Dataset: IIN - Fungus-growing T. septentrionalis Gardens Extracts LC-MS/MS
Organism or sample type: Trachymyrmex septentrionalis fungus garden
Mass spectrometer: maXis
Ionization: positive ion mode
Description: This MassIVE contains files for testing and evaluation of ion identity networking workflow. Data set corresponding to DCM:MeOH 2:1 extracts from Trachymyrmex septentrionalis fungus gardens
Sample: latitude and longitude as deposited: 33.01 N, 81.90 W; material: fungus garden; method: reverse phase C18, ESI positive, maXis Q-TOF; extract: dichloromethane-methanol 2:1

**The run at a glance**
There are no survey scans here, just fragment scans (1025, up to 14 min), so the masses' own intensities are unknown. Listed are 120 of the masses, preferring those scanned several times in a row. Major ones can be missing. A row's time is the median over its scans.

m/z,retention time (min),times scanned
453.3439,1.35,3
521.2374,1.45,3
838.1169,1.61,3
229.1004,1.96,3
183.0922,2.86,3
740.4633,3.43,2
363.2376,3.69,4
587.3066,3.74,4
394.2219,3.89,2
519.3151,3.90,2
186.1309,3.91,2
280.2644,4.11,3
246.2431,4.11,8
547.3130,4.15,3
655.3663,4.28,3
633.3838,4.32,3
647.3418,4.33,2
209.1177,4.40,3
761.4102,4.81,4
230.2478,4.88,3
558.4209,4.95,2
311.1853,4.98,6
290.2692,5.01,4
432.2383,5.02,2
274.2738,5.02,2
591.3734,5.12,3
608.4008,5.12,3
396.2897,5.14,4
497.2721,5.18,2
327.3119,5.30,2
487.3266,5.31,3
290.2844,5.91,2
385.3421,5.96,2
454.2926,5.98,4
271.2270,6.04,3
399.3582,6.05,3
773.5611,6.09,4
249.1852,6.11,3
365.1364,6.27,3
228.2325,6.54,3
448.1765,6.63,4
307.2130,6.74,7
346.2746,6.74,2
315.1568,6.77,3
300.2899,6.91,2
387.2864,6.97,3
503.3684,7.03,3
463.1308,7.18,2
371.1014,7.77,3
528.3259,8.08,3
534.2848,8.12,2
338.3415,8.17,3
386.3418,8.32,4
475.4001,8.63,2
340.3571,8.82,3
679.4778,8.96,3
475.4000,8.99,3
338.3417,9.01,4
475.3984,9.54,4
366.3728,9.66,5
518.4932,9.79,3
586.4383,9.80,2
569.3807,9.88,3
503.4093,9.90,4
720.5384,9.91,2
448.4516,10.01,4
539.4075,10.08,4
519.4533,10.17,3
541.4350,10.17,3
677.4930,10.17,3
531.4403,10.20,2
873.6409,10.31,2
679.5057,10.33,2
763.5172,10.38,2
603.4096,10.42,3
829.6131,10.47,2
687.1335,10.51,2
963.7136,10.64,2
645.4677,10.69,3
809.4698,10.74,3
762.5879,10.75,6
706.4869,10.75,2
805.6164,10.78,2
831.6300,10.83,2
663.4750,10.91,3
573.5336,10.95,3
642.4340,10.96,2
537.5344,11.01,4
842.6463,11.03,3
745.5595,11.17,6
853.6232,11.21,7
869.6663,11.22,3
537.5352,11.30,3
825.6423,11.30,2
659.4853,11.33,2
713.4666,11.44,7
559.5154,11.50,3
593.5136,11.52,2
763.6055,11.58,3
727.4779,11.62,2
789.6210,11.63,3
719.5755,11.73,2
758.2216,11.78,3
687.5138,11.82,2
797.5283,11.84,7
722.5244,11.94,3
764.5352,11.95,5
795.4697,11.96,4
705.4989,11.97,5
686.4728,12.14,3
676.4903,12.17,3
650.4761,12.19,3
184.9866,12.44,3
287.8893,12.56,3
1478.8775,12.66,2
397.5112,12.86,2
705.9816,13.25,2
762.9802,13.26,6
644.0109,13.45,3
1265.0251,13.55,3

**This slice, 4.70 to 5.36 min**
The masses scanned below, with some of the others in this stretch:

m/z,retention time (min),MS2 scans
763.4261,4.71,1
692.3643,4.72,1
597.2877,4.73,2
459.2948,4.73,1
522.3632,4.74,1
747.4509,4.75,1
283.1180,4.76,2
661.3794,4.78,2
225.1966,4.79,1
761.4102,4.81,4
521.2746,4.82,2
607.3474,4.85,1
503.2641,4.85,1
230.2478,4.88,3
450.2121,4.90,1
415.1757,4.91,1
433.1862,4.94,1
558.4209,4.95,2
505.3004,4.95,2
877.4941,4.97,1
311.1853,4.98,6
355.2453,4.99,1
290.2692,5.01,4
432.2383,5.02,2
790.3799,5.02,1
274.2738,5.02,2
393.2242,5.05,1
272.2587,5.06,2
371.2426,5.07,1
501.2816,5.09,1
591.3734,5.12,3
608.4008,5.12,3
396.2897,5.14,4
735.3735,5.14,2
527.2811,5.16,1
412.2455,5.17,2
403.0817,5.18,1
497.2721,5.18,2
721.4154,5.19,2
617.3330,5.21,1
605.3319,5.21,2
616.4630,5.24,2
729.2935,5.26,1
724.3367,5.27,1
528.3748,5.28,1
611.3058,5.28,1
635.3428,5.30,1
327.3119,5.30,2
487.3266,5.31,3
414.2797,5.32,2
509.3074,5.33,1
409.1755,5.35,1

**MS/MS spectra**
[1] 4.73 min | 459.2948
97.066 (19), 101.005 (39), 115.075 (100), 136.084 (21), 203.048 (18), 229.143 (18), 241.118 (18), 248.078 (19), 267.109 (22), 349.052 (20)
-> Fragments with one fitting formula: 97.066 C6H9O+.

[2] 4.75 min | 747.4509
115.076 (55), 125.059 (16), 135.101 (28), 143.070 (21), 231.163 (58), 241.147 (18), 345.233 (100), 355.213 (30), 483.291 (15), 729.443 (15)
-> Losses from the precursor: H2O to 729.443. Fragments with one fitting formula: 135.101 C6H15O3+.

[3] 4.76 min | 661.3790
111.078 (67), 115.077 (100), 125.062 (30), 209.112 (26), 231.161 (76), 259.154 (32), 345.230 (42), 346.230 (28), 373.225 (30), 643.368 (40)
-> Losses from the precursor: H2O to 643.368.

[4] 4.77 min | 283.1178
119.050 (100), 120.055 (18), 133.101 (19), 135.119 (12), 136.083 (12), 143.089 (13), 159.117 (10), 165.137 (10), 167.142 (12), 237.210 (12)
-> Best ion formula, uncertain: C14H19O6+.

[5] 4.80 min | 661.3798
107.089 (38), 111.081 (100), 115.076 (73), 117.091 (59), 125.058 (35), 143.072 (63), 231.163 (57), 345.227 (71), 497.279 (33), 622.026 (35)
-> Fragments with one fitting formula: 115.076 C6H11O2+.

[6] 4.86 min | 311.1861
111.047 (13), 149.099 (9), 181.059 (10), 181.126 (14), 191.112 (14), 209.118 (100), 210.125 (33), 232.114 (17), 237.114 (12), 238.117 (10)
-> Best ion formula, uncertain: C17H27O5+. The call may need more than this one scan. Confidence 0.60.
Peaks:
m/z 209.118 C12H17O3+
m/z 237.114 C13H17O4+ loss of C4H10O

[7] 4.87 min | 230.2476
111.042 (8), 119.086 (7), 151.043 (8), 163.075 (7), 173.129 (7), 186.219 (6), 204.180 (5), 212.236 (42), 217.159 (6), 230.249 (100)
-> Best ion formula, uncertain: C14H32NO+.

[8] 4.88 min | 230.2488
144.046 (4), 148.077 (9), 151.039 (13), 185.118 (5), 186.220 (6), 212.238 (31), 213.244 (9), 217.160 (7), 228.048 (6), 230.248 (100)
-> Best ion formula, uncertain: C14H32NO+. A better scan would help confirm this.

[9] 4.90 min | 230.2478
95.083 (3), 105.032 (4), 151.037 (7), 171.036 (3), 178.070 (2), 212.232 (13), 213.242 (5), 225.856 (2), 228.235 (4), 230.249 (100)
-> Best ion formula, uncertain: C14H32NO+. A better scan would help confirm this.

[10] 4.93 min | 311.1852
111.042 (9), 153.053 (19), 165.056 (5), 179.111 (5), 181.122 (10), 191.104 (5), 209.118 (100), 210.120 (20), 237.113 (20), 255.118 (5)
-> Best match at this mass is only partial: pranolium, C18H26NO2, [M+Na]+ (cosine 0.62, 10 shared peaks).

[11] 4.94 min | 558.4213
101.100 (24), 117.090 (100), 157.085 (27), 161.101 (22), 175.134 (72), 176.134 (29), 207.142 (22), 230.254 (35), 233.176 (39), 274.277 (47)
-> Unknown.

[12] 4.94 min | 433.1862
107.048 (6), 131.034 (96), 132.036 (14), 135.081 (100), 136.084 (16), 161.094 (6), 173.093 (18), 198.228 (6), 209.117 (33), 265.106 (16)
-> Best ion formula, uncertain: C23H29O8+. Confidence 0.57.
Possible structures for C23H28O8 [M+H]+ (probability):
37% CC(C)(c1ccc(OCC(O)COC=O)cc1)c1ccc(OCC(O)COC=O)cc1
63% not listed
Peaks:
m/z 107.048 C7H7O+
m/z 131.034 C5H7O4+
m/z 135.081 C9H11O+
m/z 209.117 C12H17O3+
m/z 265.106 C14H17O5+

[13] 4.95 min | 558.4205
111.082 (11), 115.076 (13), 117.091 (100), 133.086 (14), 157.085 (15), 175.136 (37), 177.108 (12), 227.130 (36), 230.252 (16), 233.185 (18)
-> Fragments with one fitting formula: 115.076 C6H11O2+.

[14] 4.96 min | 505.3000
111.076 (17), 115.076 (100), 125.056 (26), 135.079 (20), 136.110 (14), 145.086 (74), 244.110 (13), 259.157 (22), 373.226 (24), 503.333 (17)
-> Fragments with one fitting formula: 115.076 C6H11O2+.

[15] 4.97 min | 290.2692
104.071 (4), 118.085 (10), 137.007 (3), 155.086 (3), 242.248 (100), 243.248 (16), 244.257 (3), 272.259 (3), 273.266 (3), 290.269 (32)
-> C16H36NO3+; most likely C16H35NO3 as [M+H]+. No structure assigned. Confidence 0.76. Likely class: Organonitrogen compounds.
Possible structures for C16H35NO3 [M+H]+ (probability):
46% N,N-bis(2-hydroxyethyl)dodecan-1-amine oxide, CCCCCCCCCCCC[N+]([O-])(CCO)CCO
54% not listed
Peaks:
m/z 118.085 C5H12NO2+
m/z 242.248 C15H32NO+ loss of CH4O2
m/z 290.269 precursor

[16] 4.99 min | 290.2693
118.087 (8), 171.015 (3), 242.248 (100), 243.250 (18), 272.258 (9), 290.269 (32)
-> C16H36NO3+; most likely C16H35NO3 as [M+H]+. No structure assigned. Confidence 0.78. Likely class: Organonitrogen compounds.
Possible structures for C16H35NO3 [M+H]+ (probability):
46% N,N-bis(2-hydroxyethyl)dodecan-1-amine oxide, CCCCCCCCCCCC[N+]([O-])(CCO)CCO
54% not listed
Peaks:
m/z 118.087 C5H12NO2+
m/z 242.248 C15H32NO+ loss of CH4O2
m/z 272.258 C16H34NO2+ loss of H2O
m/z 290.269 precursor

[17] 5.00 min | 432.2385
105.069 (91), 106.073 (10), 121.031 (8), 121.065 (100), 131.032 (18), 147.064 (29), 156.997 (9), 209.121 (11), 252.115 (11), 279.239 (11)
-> C24H34NO6+; most likely C24H30O6 as [M+NH4]+. No structure assigned. A better scan would help confirm this. Confidence 0.91.
Peaks:
m/z 105.069 C8H9+
m/z 121.065 C8H9O+
m/z 147.064 C6H11O4+

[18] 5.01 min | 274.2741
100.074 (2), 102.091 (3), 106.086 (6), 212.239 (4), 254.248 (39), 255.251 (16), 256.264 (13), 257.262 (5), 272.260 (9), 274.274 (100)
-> The ion is C16H36NO2+.

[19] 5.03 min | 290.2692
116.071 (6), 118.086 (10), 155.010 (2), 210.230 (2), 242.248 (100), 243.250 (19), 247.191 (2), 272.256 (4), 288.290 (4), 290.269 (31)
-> Best ion formula, uncertain: C16H36NO3+. A better scan would help confirm this. Confidence 0.77.
Peaks:
m/z 116.071 C5H10NO2+
m/z 118.086 C5H12NO2+
m/z 242.248 C15H32NO+ loss of CH4O2
m/z 290.269 precursor

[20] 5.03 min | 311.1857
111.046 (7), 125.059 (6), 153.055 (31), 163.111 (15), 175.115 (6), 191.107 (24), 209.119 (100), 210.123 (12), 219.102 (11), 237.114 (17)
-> Unknown.

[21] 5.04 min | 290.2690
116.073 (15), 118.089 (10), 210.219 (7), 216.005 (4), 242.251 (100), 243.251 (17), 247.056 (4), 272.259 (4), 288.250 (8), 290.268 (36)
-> Best ion formula, uncertain: C16H36NO3+. Some main peaks are unassigned, so the spectrum may be mixed.

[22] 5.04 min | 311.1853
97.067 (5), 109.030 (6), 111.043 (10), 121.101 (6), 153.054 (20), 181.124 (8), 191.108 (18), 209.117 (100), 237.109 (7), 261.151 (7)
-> Best ion formula, uncertain: C17H27O5+. The call may need more than this one scan. Confidence 0.61.
Peaks:
m/z 111.043 C6H7O2+
m/z 121.101 C9H13+
m/z 153.054 C8H9O3+
m/z 191.108 C12H15O2+
m/z 209.117 C12H17O3+

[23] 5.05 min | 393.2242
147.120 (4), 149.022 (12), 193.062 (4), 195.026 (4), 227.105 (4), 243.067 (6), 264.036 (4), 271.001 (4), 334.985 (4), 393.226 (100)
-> Best ion formula, uncertain: C20H34NaO6+.

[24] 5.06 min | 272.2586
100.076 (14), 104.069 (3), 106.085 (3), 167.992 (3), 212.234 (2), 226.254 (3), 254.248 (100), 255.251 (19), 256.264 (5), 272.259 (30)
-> C16H34NO2+; most likely C16H33NO2 as [M+H]+. No structure assigned. Confidence 0.79.
Possible structures for C16H33NO2 [M+H]+ (probability):
11% CCCCCCCCCCCCN1CCOC(O)C1 (in silico)
89% not listed
Peaks:
m/z 100.076 C5H10NO+
m/z 254.248 C16H32NO+ loss of H2O
m/z 272.259 precursor

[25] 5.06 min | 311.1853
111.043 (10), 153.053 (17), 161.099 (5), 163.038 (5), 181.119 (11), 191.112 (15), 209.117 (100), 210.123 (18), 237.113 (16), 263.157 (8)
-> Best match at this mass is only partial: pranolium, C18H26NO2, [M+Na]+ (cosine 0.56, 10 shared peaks).

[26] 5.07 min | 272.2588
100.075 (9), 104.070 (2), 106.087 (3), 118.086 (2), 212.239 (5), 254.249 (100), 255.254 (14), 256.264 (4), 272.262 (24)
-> C16H34NO2+; most likely C16H33NO2 as [M+H]+. No structure assigned. Confidence 0.79.
Possible structures for C16H33NO2 [M+H]+ (probability):
11% CCCCCCCCCCCCN1CCOC(O)C1 (in silico)
89% not listed
Peaks:
m/z 100.075 C5H10NO+
m/z 254.249 C16H32NO+ loss of H2O

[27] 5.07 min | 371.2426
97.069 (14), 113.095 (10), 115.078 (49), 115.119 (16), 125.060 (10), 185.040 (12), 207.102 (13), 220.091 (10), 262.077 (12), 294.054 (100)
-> Best ion formula, uncertain: C20H35O6+. Some main peaks are unassigned, so the spectrum may be mixed.

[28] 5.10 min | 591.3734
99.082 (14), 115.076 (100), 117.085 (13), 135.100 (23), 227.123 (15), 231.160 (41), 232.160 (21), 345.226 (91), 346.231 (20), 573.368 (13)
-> Fragments with one fitting formula: 135.100 C6H15O3+, 115.076 C6H11O2+, 99.082 C6H11O+.

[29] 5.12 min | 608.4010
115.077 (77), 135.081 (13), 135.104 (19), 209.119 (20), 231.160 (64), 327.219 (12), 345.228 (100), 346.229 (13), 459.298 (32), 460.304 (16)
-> Fragments with one fitting formula: 135.081 C9H11O+.

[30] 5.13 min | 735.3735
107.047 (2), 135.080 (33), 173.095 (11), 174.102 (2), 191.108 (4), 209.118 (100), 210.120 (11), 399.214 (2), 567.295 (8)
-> C42H55O11+; most likely C42H54O11 as [M+H]+. No structure assigned. Confidence 0.96. Likely class: Benzene and substituted derivatives.
Possible structures for C42H54O11 [M+H]+ (probability):
20% CC(C)(c1ccc(OCC(O)CO)cc1)c1ccc(OCC(O)COCC(O)COc2ccc(C(C)(C)c3ccc(OCC(O)CO)cc3)cc2)cc1 (in silico)
12% CC(C)(c1ccc(OCC(O)CO)cc1)c1ccc(OCC(O)COC(CO)COc2ccc(C(C)(C)c3ccc(OCC(O)CO)cc3)cc2)cc1
68% not listed
Peaks:
m/z 135.080 C9H11O+
m/z 173.095 C12H13O+
m/z 191.108 C12H15O2+
m/z 209.118 C12H17O3+
m/z 567.295 C33H43O8+

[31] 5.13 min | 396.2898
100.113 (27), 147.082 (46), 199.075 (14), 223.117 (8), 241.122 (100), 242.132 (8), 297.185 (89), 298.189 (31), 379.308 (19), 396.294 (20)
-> Best ion formula, uncertain: C26H38NO2+. Confidence 0.81.
Peaks:
m/z 100.113 C6H14N+
m/z 147.082 C10H11O+
m/z 199.075 C13H11O2+
m/z 241.122 C16H17O2+
m/z 297.185 C20H25O2+ loss of C6H13N
m/z 396.294 precursor

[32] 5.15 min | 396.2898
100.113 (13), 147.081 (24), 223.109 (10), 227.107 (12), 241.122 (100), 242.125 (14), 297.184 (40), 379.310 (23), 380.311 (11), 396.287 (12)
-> The ion is C26H38NO2+. Confidence 0.93.
Peaks:
m/z 100.113 C6H14N+
m/z 147.081 C10H11O+
m/z 227.107 C15H15O2+
m/z 241.122 C16H17O2+
m/z 297.184 C20H25O2+ loss of C6H13N
m/z 396.287 precursor

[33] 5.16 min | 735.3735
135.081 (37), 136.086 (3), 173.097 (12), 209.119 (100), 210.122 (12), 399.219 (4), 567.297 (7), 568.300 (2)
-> C42H55O11+; most likely C42H54O11 as [M+H]+. No structure assigned. Confidence 0.96. Likely class: Benzene and substituted derivatives.
Possible structures for C42H54O11 [M+H]+ (probability):
20% CC(C)(c1ccc(OCC(O)CO)cc1)c1ccc(OCC(O)COCC(O)COc2ccc(C(C)(C)c3ccc(OCC(O)CO)cc3)cc2)cc1 (in silico)
12% CC(C)(c1ccc(OCC(O)CO)cc1)c1ccc(OCC(O)COC(CO)COc2ccc(C(C)(C)c3ccc(OCC(O)CO)cc3)cc2)cc1
68% not listed
Peaks:
m/z 135.081 C9H11O+
m/z 173.097 C12H13O+
m/z 209.119 C12H17O3+
m/z 567.297 C33H43O8+

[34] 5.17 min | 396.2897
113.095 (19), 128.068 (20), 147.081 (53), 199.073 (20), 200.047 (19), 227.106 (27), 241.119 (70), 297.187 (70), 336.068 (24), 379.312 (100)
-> The ion is C26H38NO2+. A better scan would help confirm this. Some main peaks are unassigned, so the spectrum may be mixed.

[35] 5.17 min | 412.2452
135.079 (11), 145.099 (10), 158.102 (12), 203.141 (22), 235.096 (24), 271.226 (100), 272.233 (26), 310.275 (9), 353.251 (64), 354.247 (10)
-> [M+H]+ of LPE 13:0, C18H38NO7P (rule-based lipid annotation).
Peaks:
m/z 135.079 C9H11O+
m/z 271.226 C16H31O3+

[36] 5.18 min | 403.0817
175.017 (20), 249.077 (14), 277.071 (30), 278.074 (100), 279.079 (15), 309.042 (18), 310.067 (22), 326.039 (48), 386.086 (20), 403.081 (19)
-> Candidate ion formulas, none certain: C18H20NaO7S+, score 0.09.

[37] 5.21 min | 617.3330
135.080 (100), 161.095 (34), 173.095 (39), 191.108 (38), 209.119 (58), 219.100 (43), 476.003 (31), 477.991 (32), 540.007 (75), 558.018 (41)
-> Not annotated.

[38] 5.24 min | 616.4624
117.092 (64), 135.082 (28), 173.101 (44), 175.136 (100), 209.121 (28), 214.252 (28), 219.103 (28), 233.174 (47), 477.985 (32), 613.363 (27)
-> Fragments with one fitting formula: 117.092 C6H13O2+.

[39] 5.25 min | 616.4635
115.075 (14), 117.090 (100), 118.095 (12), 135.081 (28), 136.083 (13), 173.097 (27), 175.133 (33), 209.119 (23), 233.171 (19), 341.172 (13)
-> Best ion formula, uncertain: C30H66NO11+. Confidence 0.51.
Peaks:
m/z 115.075 C6H11O2+
m/z 117.090 C6H13O2+
m/z 135.081 C9H11O+
m/z 173.097 C12H13O+
m/z 175.133 C9H19O3+

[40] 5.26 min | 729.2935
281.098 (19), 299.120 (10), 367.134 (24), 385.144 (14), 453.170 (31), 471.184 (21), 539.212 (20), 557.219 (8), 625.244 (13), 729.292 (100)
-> C32H50NaO17+; most likely C32H50O17 as [M+Na]+. No structure assigned. Confidence 0.89. Likely class: Carboxylic acids and derivatives.
Possible structures for C32H50O17 [M+Na]+ (probability):
22% CC(O)CC(=O)OC(C)CC(=O)OC(C)CC(=O)OC(C)CC(=O)OC(C)CC(=O)OC(C)CC(=O)OC(C)CC(=O)OC(C)CC(=O)O (in silico)
78% not listed
Peaks:
m/z 281.098 C12H18NaO6+
m/z 453.170 C20H30NaO10+
m/z 729.292 precursor

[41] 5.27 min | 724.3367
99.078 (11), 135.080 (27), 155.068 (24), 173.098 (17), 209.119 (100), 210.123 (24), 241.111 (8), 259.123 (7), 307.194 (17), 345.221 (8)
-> Elutes with scan 40, and the two masses fit one molecule, C32H50O17, as [M+Na]+ there and [M+NH4]+ here. That would make the ion C32H54NO17+.
Peaks:
m/z 135.080 C9H11O+
m/z 345.221 C25H29O+

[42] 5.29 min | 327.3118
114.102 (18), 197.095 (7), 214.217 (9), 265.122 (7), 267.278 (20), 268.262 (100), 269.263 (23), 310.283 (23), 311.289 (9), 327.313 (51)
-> Losses from the precursor: NH3 to 310.283. Candidate ion formulas, none certain: C18H39N4O+, score 0.79. If right, neutral C18H38N4O, [M+H]+. Under C18H39N4O+: peaks explained: 310.283 C18H36N3O+, 268.262 C17H34NO+, 267.278 C17H35N2+, 214.217 C13H28NO+, 114.102 C5H12N3+.

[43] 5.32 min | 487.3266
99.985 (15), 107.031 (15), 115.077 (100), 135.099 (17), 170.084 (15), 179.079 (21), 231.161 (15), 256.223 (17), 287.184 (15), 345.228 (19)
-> No annotation.

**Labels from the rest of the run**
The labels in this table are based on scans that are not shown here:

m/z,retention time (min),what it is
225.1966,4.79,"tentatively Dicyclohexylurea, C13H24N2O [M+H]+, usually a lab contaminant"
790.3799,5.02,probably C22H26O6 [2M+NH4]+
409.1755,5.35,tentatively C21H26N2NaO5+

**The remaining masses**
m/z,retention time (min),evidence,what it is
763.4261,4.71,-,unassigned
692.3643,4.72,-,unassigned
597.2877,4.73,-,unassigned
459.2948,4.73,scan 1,unassigned
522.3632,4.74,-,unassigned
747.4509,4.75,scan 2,unassigned
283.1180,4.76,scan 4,tentatively C14H19O6+
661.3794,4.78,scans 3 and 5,unassigned
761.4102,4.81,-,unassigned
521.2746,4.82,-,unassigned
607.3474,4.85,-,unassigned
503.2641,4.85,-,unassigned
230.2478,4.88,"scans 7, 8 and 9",tentatively C14H32NO+
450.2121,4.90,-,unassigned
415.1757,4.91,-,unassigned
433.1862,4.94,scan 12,tentatively C23H29O8+
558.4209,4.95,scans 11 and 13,unassigned
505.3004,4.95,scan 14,unassigned
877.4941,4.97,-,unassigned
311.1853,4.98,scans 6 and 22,tentatively C17H27O5+
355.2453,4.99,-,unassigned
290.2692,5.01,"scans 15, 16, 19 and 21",probably C16H35NO3 [M+H]+
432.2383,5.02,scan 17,probably C24H30O6 [M+NH4]+
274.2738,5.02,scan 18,probably C16H36NO2+
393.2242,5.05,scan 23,tentatively C20H34NaO6+
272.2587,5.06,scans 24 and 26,probably C16H33NO2 [M+H]+
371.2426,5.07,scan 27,tentatively C20H35O6+ (the spectrum may be mixed)
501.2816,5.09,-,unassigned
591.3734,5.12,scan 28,unassigned
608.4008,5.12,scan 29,unassigned
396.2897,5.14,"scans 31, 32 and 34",tentatively C26H38NO2+
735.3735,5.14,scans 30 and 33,probably C42H54O11 [M+H]+
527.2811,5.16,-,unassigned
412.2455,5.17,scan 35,"LPE 13:0, C18H38NO7P [M+H]+"
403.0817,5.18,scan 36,unassigned
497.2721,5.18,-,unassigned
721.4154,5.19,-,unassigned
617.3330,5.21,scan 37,unassigned
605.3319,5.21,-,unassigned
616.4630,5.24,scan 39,tentatively C30H66NO11+
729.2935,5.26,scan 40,probably C32H50O17 [M+Na]+
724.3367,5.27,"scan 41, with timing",probably [M+NH4]+ of the molecule that gives 729.2935 (C32H50O17)
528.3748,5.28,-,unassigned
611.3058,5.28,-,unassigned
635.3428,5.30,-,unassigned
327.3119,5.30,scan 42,unassigned
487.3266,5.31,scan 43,unassigned
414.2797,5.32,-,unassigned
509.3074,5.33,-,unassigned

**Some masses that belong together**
- At 5.26 min, 2 masses probably come from one molecule, C32H50O17: 729.2935 [M+Na]+ and 724.3367 [M+NH4]+.